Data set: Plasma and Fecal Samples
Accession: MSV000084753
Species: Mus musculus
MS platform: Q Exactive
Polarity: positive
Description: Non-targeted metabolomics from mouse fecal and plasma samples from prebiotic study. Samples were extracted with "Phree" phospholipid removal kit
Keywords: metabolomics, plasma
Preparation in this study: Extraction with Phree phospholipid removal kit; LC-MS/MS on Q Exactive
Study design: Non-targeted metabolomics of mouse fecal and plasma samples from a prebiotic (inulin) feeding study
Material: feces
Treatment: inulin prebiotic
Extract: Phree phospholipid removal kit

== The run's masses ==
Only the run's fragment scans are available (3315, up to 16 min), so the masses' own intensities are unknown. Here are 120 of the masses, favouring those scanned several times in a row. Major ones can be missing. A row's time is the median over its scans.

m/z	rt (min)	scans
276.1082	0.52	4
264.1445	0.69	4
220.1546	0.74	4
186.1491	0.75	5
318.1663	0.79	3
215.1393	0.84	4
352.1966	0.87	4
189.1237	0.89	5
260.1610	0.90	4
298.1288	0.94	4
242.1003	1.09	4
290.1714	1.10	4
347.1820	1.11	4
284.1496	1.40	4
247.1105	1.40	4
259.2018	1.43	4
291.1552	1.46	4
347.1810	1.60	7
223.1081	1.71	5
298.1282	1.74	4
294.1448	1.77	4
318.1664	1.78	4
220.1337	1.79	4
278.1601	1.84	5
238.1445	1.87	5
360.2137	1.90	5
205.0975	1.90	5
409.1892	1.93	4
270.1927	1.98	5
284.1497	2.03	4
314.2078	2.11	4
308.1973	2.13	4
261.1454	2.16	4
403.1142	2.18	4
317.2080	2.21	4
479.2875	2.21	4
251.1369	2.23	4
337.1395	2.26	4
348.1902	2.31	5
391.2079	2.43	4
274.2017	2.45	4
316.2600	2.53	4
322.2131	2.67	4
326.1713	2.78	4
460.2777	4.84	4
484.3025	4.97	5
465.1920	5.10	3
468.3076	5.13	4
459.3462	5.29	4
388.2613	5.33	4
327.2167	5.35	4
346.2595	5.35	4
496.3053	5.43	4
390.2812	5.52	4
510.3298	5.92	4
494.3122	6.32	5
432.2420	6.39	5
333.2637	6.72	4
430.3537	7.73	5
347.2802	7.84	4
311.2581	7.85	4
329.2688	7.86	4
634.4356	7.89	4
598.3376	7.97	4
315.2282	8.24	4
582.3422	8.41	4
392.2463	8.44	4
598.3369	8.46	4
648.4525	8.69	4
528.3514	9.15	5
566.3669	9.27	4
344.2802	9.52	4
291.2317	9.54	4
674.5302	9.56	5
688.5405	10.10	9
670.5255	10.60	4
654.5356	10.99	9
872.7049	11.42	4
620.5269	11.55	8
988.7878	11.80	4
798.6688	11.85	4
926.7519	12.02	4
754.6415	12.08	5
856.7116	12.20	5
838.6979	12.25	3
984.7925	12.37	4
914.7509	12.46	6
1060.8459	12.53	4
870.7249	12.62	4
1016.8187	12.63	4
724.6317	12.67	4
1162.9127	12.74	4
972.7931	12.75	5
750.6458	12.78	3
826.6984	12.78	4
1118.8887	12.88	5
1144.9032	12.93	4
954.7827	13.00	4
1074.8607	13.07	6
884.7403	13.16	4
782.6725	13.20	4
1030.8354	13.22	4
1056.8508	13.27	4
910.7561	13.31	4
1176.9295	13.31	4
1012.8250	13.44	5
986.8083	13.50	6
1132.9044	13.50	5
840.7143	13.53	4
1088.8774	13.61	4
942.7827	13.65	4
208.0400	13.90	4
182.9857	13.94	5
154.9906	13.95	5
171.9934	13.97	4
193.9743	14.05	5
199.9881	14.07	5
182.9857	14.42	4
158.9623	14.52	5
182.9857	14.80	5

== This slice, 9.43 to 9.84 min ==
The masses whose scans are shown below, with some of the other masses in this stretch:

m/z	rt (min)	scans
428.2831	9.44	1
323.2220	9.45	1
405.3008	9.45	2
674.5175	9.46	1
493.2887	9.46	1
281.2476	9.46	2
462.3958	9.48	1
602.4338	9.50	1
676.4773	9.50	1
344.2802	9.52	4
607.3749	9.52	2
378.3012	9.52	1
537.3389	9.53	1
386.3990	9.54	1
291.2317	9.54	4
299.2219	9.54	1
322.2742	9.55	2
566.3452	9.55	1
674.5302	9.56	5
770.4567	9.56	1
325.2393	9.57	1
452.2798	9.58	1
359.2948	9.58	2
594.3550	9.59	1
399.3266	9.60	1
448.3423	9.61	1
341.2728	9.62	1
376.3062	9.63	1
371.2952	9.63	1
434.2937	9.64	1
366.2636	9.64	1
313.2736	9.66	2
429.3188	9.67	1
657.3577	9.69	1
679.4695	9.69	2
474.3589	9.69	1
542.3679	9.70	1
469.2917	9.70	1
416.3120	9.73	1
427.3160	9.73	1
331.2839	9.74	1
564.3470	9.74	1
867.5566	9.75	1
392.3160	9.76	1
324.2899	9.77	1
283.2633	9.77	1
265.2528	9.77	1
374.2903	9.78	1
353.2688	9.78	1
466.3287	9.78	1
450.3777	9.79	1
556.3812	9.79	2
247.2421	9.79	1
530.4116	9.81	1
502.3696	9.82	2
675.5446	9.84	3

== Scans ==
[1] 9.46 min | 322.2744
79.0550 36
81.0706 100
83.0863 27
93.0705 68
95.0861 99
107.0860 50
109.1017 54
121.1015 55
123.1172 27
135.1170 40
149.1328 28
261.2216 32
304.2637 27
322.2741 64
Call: A weak lead: NAE 18:3, C20H35NO2, [M+H]+.
Peaks:
79.0550 C6H7+
81.0706 C6H9+
83.0863 C6H11+
93.0705 C7H9+
95.0861 C7H11+
107.0860 C8H11+
109.1017 C8H13+
121.1015 C9H13+
123.1172 C9H15+
135.1170 C10H15+
149.1328 C11H17+
261.2216 C18H29O+ (loss of C2H7NO)
304.2637 C20H34NO+ (loss of H2O)
322.2741 C20H36NO2+ (precursor)

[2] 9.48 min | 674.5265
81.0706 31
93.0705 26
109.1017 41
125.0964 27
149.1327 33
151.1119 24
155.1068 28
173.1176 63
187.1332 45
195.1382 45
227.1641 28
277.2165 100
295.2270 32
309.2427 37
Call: By mass alone: 173.1176 C9H17O3+, 155.1068 C9H15O2+, 151.1119 C10H15O+, 149.1327 C11H17+, 125.0964 C8H13O+, 109.1017 C8H13+, 93.0705 C7H9+, 81.0706 C6H9+. Ranked ion formulas (unconfirmed): C41H73NO4P+, score 0.15.

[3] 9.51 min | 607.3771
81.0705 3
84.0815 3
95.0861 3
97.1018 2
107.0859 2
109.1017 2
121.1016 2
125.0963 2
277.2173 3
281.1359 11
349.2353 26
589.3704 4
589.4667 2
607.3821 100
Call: By mass alone: 125.0963 C8H13O+, 121.1016 C9H13+, 109.1017 C8H13+, 107.0859 C8H11+, 97.1018 C7H13+, 95.0861 C7H11+, 84.0815 C5H10N+, 81.0705 C6H9+.

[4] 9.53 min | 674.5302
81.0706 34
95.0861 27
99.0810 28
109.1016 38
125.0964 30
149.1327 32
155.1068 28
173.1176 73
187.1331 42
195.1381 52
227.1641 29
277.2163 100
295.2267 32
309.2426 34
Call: By mass alone: 173.1176 C9H17O3+, 149.1327 C11H17+, 125.0964 C8H13O+, 109.1016 C8H13+, 99.0810 C6H11O+, 95.0861 C7H11+, 81.0706 C6H9+.

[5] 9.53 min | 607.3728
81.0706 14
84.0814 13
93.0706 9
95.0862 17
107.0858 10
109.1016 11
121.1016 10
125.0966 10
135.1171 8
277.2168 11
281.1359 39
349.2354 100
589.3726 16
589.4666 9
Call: By mass alone: 135.1171 C10H15+, 125.0966 C8H13O+, 121.1016 C9H13+, 109.1016 C8H13+, 107.0858 C8H11+, 95.0862 C7H11+, 93.0706 C7H9+, 84.0814 C5H10N+, 81.0706 C6H9+.

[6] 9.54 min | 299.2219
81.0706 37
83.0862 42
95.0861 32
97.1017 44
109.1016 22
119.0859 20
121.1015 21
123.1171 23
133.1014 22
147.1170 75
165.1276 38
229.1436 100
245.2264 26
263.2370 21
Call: Ion formula probably C17H31O4+. This scan alone may not settle the call.
Peaks:
81.0706 C6H9+
83.0862 C6H11+
95.0861 C7H11+
97.1017 C7H13+
109.1016 C8H13+
119.0859 C9H11+
121.1015 C9H13+
123.1171 C9H15+
133.1014 C10H13+
147.1170 C11H15+
165.1276 C11H17O+
229.1436 C12H21O4+ (loss of C5H10)

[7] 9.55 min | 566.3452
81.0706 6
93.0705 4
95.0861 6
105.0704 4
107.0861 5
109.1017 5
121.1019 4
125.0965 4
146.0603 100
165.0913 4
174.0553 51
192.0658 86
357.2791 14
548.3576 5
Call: C34H48NO6+; most likely C34H47NO6 as [M+H]+. No structure assigned.
Peaks:
81.0706 C6H9+
95.0861 C7H11+
107.0861 C8H11+
109.1017 C8H13+
146.0603 C9H8NO+
174.0553 C10H8NO2+
192.0658 C10H10NO3+
357.2791 C24H37O2+
Structure candidates for C34H47NO6 [M+H]+, most likely first:
17% CC(CCC(=O)O)C1CCC2C3C(O)CC4CC(OC(=O)CC5C(=O)Nc6ccccc65)CCC4(C)C3CCC12C (in silico)
5% CC(CCC(=O)O)C1CCC2C3CC(O)C4CC(OC(=O)CC5C(=O)Nc6ccccc65)CCC4(C)C3CCC12C (in silico)
78% other

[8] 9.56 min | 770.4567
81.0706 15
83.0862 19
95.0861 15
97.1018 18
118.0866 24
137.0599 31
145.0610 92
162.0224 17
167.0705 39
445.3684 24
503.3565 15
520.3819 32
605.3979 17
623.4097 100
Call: By mass alone: 145.0610 C5H9N2O3+, 118.0866 C5H12NO2+, 97.1018 C7H13+, 95.0861 C7H11+, 83.0862 C6H11+, 81.0706 C6H9+.

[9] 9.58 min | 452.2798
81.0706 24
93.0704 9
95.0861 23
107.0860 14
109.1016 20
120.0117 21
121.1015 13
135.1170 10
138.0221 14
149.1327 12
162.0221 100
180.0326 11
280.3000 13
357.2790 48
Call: By mass alone: 149.1327 C11H17+, 135.1170 C10H15+, 121.1015 C9H13+, 109.1016 C8H13+, 107.0860 C8H11+, 95.0861 C7H11+, 93.0704 C7H9+, 81.0706 C6H9+.

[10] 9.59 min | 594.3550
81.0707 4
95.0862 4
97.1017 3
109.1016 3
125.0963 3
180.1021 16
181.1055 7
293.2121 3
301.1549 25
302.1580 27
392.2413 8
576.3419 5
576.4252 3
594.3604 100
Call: By mass alone: 125.0963 C8H13O+, 109.1016 C8H13+, 97.1017 C7H13+, 95.0862 C7H11+, 81.0707 C6H9+. Ranked ion formulas (unconfirmed): C30H54NNaO7P+, score 0.28.

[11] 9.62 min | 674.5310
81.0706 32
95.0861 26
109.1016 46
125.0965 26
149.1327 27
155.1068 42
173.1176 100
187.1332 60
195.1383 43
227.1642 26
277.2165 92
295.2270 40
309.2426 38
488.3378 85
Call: By mass alone: 173.1176 C9H17O3+, 155.1068 C9H15O2+, 149.1327 C11H17+, 125.0965 C8H13O+, 109.1016 C8H13+, 95.0861 C7H11+, 81.0706 C6H9+. Ranked ion formulas (unconfirmed): C36H72N3O8+, score 0.12.

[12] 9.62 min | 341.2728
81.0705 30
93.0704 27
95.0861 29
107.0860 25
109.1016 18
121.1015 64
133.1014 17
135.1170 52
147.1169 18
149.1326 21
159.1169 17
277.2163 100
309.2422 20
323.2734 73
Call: By mass alone: 149.1326 C11H17+, 135.1170 C10H15+, 133.1014 C10H13+, 121.1015 C9H13+, 109.1016 C8H13+, 107.0860 C8H11+, 95.0861 C7H11+, 93.0704 C7H9+, 81.0705 C6H9+.

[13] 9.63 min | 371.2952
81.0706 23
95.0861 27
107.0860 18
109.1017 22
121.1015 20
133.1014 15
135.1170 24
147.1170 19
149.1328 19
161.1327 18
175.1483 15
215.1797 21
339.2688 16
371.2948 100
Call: Likely Methyl Deoxycholate, COC(=O)CCC(C)C1CCC2C3CCC4CC(O)CCC4(C)C3CC(O)C12C or a close isomer (C25H42O4, [M+H-2H2O]+). Likely class: Steroids and steroid derivatives.
Peaks:
81.0706 C6H9+
95.0861 C7H11+
107.0860 C8H11+
109.1017 C8H13+
121.1015 C9H13+
133.1014 C10H13+
135.1170 C10H15+
147.1170 C11H15+
149.1328 C11H17+
161.1327 C12H17+
175.1483 C13H19+
215.1797 C16H23+
339.2688 C24H35O+ (loss of CH4O)
371.2948 C25H39O2+ (precursor)
Structure candidates, most likely first:
36% Methyl Deoxycholate, COC(=O)CCC(C)C1CCC2C3CCC4CC(O)CCC4(C)C3CC(O)C12C as [M+H-2H2O]+
6% COC(=O)CCC(C)C1CCC2C3C(O)CC4CC(O)CCC4(C)C3CCC12C as [M+H-2H2O]+
5% COC(=O)CCC(C)C1CCC2C3CCC4C=CCCC4(C)C3CC(O)C12C as [M+H-H2O]+
5% COC(=O)CCC(C)C1CCC2C3CCC4CC(O)CCC4(C)C3C(O)CC12C as [M+H-2H2O]+
3% CC(CCC(=O)O)C1(C)CCC2C3C(O)CC4CC(O)CCC4(C)C3CCC21C as [M+H-2H2O]+
45% other

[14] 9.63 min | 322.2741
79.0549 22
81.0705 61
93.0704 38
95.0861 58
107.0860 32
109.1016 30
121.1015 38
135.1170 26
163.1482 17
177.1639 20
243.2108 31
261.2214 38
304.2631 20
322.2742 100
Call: A weak lead: NAE 18:3, C20H35NO2, [M+H]+.
Peaks:
79.0549 C6H7+
81.0705 C6H9+
93.0704 C7H9+
95.0861 C7H11+
107.0860 C8H11+
109.1016 C8H13+
121.1015 C9H13+
135.1170 C10H15+
163.1482 C12H19+
177.1639 C13H21+
243.2108 C18H27+
261.2214 C18H29O+ (loss of C2H7NO)
304.2631 C20H34NO+ (loss of H2O)
322.2742 C20H36NO2+ (precursor)

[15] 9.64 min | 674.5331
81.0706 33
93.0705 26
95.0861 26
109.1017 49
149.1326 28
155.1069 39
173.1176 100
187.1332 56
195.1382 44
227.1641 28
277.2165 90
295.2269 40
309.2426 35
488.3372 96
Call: By mass alone: 173.1176 C9H17O3+, 155.1069 C9H15O2+, 149.1326 C11H17+, 109.1017 C8H13+, 95.0861 C7H11+, 93.0705 C7H9+, 81.0706 C6H9+. Ranked ion formulas (unconfirmed): C41H72NO6+, score 0.18.

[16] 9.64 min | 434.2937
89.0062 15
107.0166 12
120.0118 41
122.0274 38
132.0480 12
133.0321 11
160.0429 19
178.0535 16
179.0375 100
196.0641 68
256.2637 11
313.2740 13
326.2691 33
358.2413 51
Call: [M+H]+ of C22H43NO5S; a weak lead is CCCCCCCCCCCCCCCC(=O)NC(CSCC(O)CO)C(=O)O or something close to it. Likely class: Carboxylic acids and derivatives.
Peaks:
89.0062 C3H5OS+
107.0166 C3H7O2S+
120.0118 C3H6NO2S+
122.0274 C3H8NO2S+
132.0480 C5H10NOS+
133.0321 C5H9O2S+
160.0429 C6H10NO2S+
178.0535 C6H12NO3S+
179.0375 C6H11O4S+
196.0641 C6H14NO4S+
256.2637 C16H34NO+
313.2740 C19H37O3+
326.2691 C19H36NO3+
358.2413 C19H36NO3S+ (loss of C3H8O2)

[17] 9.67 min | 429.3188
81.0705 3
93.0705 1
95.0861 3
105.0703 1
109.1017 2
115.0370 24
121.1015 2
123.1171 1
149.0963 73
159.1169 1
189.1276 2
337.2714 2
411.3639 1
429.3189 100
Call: C22H46NaO6+; most likely C22H46O6 as [M+Na]+. No structure assigned.
Peaks:
95.0861 C7H11+
115.0370 C3H8NaO3+
149.0963 C10H13O+
429.3189 C22H46NaO6+ (precursor)

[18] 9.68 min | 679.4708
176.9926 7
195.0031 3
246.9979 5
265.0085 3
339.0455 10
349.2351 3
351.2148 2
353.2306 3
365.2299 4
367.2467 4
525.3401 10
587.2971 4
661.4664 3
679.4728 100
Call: Unknown.

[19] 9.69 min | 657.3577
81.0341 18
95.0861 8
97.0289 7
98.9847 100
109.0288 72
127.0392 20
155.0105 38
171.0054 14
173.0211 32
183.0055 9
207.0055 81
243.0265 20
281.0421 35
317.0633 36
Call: By mass alone: 127.0392 C6H7O3+, 109.0288 C6H5O2+, 97.0289 C5H5O2+, 95.0861 C7H11+, 81.0341 C5H5O+.

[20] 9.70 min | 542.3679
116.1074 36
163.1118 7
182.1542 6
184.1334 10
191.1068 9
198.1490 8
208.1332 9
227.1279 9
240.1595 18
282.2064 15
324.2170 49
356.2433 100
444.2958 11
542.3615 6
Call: By mass alone: 116.1074 C6H14NO+. Ranked ion formulas (unconfirmed): C29H52NO8+, score 0.41.

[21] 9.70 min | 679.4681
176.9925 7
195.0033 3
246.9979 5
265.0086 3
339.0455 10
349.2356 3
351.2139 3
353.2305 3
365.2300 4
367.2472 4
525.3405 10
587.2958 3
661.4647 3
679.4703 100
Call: No confident match or formula.

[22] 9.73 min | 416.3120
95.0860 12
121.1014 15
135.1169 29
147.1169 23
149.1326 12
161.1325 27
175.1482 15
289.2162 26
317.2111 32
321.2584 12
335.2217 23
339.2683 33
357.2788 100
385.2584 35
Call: By mass alone: 161.1325 C12H17+, 149.1326 C11H17+, 147.1169 C11H15+, 135.1169 C10H15+, 121.1014 C9H13+, 95.0860 C7H11+.

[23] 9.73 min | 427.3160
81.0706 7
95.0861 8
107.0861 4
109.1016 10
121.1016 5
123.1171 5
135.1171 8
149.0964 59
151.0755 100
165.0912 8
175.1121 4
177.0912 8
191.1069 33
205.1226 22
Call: By mass alone: 149.0964 C10H13O+, 135.1171 C10H15+, 123.1171 C9H15+, 121.1016 C9H13+, 109.1016 C8H13+, 95.0861 C7H11+, 81.0706 C6H9+.

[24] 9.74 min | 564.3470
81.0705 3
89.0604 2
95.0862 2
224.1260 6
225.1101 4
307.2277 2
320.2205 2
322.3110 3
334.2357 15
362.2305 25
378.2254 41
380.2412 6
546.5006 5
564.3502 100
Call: By mass alone: 95.0862 C7H11+, 89.0604 C4H9O2+, 81.0705 C6H9+.

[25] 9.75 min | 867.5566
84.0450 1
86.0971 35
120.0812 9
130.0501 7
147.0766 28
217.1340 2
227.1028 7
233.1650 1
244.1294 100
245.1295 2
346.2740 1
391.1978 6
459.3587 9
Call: By mass alone: 147.0766 C5H11N2O3+, 130.0501 C5H8NO3+, 120.0812 C8H10N+, 86.0971 C5H12N+. Possible markers: 86.0971 (leucine or isoleucine immonium).

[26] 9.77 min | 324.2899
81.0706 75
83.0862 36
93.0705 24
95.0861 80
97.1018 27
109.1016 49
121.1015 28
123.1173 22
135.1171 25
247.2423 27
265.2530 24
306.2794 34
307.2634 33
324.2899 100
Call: C20H38NO2+; most likely C20H37NO2 as [M+H]+. No structure assigned.
Peaks:
81.0706 C6H9+
83.0862 C6H11+
93.0705 C7H9+
95.0861 C7H11+
97.1018 C7H13+
109.1016 C8H13+
121.1015 C9H13+
123.1173 C9H15+
135.1171 C10H15+
247.2423 C18H31+ (loss of C2H7NO2)
265.2530 C18H33O+ (loss of C2H5NO)
306.2794 C20H36NO+ (loss of H2O)
307.2634 C20H35O2+ (loss of NH3)
324.2899 C20H38NO2+ (precursor)

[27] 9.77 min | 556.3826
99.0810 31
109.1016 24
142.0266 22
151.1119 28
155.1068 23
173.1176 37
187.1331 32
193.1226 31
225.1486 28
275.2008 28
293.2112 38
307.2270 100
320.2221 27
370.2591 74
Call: By mass alone: 173.1176 C9H17O3+, 155.1068 C9H15O2+, 151.1119 C10H15O+, 109.1016 C8H13+, 99.0810 C6H11O+. Ranked ion formulas (unconfirmed): C30H54NO8+, score 0.23.

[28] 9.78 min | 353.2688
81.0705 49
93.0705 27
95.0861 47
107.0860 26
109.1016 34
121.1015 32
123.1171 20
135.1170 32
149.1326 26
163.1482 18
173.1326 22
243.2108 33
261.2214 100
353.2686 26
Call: A weak lead: MG 18:3, C21H36O4, [M+H]+.
Peaks:
81.0705 C6H9+
93.0705 C7H9+
95.0861 C7H11+
107.0860 C8H11+
109.1016 C8H13+
121.1015 C9H13+
123.1171 C9H15+
135.1170 C10H15+
149.1326 C11H17+
163.1482 C12H19+
173.1326 C13H17+
243.2108 C18H27+
261.2214 C18H29O+ (loss of C3H8O3)
353.2686 C21H37O4+ (precursor)

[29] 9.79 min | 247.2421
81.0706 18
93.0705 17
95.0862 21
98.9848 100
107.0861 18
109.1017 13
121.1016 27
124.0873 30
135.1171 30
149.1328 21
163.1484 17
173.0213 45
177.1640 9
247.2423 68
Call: The ion is C18H31+.
Peaks:
81.0706 C6H9+
93.0705 C7H9+
95.0862 C7H11+
107.0861 C8H11+
109.1017 C8H13+
121.1016 C9H13+
135.1171 C10H15+
149.1328 C11H17+ (loss of C7H14)
163.1484 C12H19+ (loss of C6H12)
177.1640 C13H21+ (loss of C5H10)
247.2423 C18H31+ (precursor)
Structure candidates for C18H32O [M+H-H2O]+, most likely first:
14% octadeca-7,9,12-trien-6-ol, CCCCCC=CCC=CC=CC(O)CCCCC
86% other

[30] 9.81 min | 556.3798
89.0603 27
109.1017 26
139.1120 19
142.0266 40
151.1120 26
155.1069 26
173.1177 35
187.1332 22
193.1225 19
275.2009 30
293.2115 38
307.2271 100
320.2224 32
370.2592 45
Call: By mass alone: 173.1177 C9H17O3+, 155.1069 C9H15O2+, 151.1120 C10H15O+, 139.1120 C9H15O+, 109.1017 C8H13+, 89.0603 C4H9O2+. Possible markers: 89.0603 (polyethylene glycol unit).

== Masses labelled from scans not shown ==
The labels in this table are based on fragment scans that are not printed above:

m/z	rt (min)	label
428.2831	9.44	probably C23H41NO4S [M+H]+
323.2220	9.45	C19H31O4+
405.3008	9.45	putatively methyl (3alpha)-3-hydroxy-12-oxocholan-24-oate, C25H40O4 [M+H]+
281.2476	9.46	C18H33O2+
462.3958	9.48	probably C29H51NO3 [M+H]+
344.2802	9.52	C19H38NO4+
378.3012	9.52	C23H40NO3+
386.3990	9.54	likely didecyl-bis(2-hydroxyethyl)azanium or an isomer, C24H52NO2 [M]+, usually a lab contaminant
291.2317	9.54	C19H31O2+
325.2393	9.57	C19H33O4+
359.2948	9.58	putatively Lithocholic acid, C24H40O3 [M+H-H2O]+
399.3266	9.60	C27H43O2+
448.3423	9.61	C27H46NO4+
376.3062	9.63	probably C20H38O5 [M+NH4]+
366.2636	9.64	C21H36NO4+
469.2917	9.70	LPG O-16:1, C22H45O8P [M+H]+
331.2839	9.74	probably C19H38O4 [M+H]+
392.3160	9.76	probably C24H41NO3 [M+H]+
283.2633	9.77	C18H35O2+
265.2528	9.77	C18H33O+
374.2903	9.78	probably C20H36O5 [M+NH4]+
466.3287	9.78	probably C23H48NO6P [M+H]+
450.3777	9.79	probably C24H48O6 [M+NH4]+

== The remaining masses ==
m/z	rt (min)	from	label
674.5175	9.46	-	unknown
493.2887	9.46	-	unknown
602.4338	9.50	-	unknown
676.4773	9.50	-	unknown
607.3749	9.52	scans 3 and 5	unknown
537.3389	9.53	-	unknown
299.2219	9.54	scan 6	tentatively C17H31O4+
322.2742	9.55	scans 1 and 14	tentatively NAE 18:3, C20H35NO2 [M+H]+
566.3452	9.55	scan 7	probably C34H47NO6 [M+H]+
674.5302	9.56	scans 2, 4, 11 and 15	unknown
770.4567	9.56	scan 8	unknown
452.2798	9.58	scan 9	unknown
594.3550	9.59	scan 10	unknown
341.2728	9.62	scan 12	unknown
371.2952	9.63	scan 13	likely Methyl Deoxycholate or an isomer, C25H42O4 [M+H-2H2O]+
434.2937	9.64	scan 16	tentatively CCCCCCCCCCCCCCCC(=O)NC(CSCC(O)CO)C(=O)O or an isomer, C22H43NO5S [M+H]+
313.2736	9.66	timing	probably [M+H-H2O]+ of the molecule that gives 331.2839 (C19H38O4)
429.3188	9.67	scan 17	probably C22H46O6 [M+Na]+
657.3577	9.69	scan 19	unknown
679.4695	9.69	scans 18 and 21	unknown
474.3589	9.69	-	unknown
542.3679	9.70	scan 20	unknown
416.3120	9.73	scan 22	unknown
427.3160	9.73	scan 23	unknown
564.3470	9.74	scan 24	unknown
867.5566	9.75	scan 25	unknown
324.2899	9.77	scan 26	probably C20H37NO2 [M+H]+
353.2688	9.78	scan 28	tentatively MG 18:3, C21H36O4 [M+H]+
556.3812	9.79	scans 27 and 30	unknown
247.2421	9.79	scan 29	C18H31+
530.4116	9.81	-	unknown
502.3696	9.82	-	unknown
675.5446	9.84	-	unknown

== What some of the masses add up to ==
- At 9.74 min, 2 masses probably come from one molecule, C19H38O4: 331.2839 [M+H]+ and 313.2736 [M+H-H2O]+.